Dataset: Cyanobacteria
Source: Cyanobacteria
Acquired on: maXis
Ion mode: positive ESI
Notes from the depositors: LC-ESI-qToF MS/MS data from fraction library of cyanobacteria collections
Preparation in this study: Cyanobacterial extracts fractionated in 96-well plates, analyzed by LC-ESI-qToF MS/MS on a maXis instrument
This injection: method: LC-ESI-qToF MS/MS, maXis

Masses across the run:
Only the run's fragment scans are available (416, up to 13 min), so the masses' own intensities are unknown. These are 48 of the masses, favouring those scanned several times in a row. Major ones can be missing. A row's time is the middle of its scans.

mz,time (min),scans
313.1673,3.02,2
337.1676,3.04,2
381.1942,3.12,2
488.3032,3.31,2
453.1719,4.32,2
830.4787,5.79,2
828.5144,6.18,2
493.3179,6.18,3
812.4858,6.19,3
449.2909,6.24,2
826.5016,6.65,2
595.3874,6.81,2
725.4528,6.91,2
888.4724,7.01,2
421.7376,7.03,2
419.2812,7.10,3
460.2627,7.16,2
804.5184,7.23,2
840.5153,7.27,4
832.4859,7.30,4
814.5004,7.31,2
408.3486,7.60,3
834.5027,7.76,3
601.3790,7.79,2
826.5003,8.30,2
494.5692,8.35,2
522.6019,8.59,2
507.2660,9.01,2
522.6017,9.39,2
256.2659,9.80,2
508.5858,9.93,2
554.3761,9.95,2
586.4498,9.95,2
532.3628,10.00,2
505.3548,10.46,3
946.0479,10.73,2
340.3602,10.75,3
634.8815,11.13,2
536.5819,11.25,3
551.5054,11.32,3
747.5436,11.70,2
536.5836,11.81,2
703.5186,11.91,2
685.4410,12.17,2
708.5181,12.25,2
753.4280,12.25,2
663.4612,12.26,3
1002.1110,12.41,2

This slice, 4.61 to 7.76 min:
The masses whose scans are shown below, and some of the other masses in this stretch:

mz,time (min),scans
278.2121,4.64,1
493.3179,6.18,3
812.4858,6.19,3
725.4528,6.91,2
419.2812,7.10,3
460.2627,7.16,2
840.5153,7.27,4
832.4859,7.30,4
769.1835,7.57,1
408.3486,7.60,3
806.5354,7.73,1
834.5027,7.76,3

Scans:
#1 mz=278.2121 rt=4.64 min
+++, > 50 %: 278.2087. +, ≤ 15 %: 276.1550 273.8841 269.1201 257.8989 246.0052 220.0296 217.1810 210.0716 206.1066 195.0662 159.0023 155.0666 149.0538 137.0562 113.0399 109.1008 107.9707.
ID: Best ion formula, uncertain: C17H28NO2+. Another ion of the same compound would help confirm this.

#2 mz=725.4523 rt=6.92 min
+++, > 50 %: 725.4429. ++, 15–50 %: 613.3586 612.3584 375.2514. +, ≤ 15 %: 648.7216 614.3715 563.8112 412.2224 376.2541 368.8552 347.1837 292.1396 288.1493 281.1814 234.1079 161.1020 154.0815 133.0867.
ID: Likely formula C38H62N4O8 ([M+Na]+, ion C38H62N4NaO8+). A better scan would help confirm this.
Peak assignments: 725.4429 = C38H62N4NaO8+ precursor; 161.1020 = C5H13N4O2+; 154.0815 = C3H12N3O4+

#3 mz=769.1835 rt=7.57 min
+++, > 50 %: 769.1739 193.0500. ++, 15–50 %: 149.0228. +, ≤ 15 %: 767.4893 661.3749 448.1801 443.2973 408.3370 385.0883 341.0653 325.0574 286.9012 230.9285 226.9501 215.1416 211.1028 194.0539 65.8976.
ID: Tentatively O=C1OCCOC(=O)c2ccc(cc2)C(=O)OCCOC(=O)c2ccc(cc2)C(=O)OCCOC(=O)c2ccc(cc2)C(=O)OCCOC(=O)c2ccc1cc2 (C40H32O16, [M+H]+).
Peak assignments: 769.1739 = C40H33O16+ precursor; 341.0653 = C18H13O7+; 215.1416 = C15H19O+; 193.0500 = C10H9O4+; 149.0228 = C8H5O3+

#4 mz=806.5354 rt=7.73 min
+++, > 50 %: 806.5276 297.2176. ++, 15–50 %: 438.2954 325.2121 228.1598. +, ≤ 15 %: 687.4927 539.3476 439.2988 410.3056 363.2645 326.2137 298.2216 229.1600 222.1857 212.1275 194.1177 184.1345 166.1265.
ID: Likely formula C42H71N5O10 ([M+H]+, ion C42H72N5O10+).
Peak assignments: 806.5276 = C42H72N5O10+ precursor; 229.1600 = C16H21O+; 228.1598 = C12H22NO3+; 222.1857 = C14H24NO+; 212.1275 = C11H18NO3+; 194.1177 = C11H16NO2+; 184.1345 = C10H18NO2+

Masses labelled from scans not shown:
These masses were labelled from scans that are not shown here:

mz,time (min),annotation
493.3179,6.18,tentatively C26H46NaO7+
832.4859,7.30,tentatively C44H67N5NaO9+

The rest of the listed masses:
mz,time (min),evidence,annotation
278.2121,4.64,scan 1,tentatively C17H28NO2+
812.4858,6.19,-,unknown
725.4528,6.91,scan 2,probably C38H62N4O8 [M+Na]+
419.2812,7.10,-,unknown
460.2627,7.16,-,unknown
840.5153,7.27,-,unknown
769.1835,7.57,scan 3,"tentatively O=C1OCCOC(=O)c2ccc(cc2)C(=O)OCCOC(=O)c2ccc(cc2)C(=O)OCCOC(=O)c2ccc(cc2)C(=O)OCCOC(=O)c2ccc1cc2, C40H32O16 [M+H]+, usually a lab contaminant"
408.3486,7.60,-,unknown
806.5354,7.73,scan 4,probably C42H71N5O10 [M+H]+
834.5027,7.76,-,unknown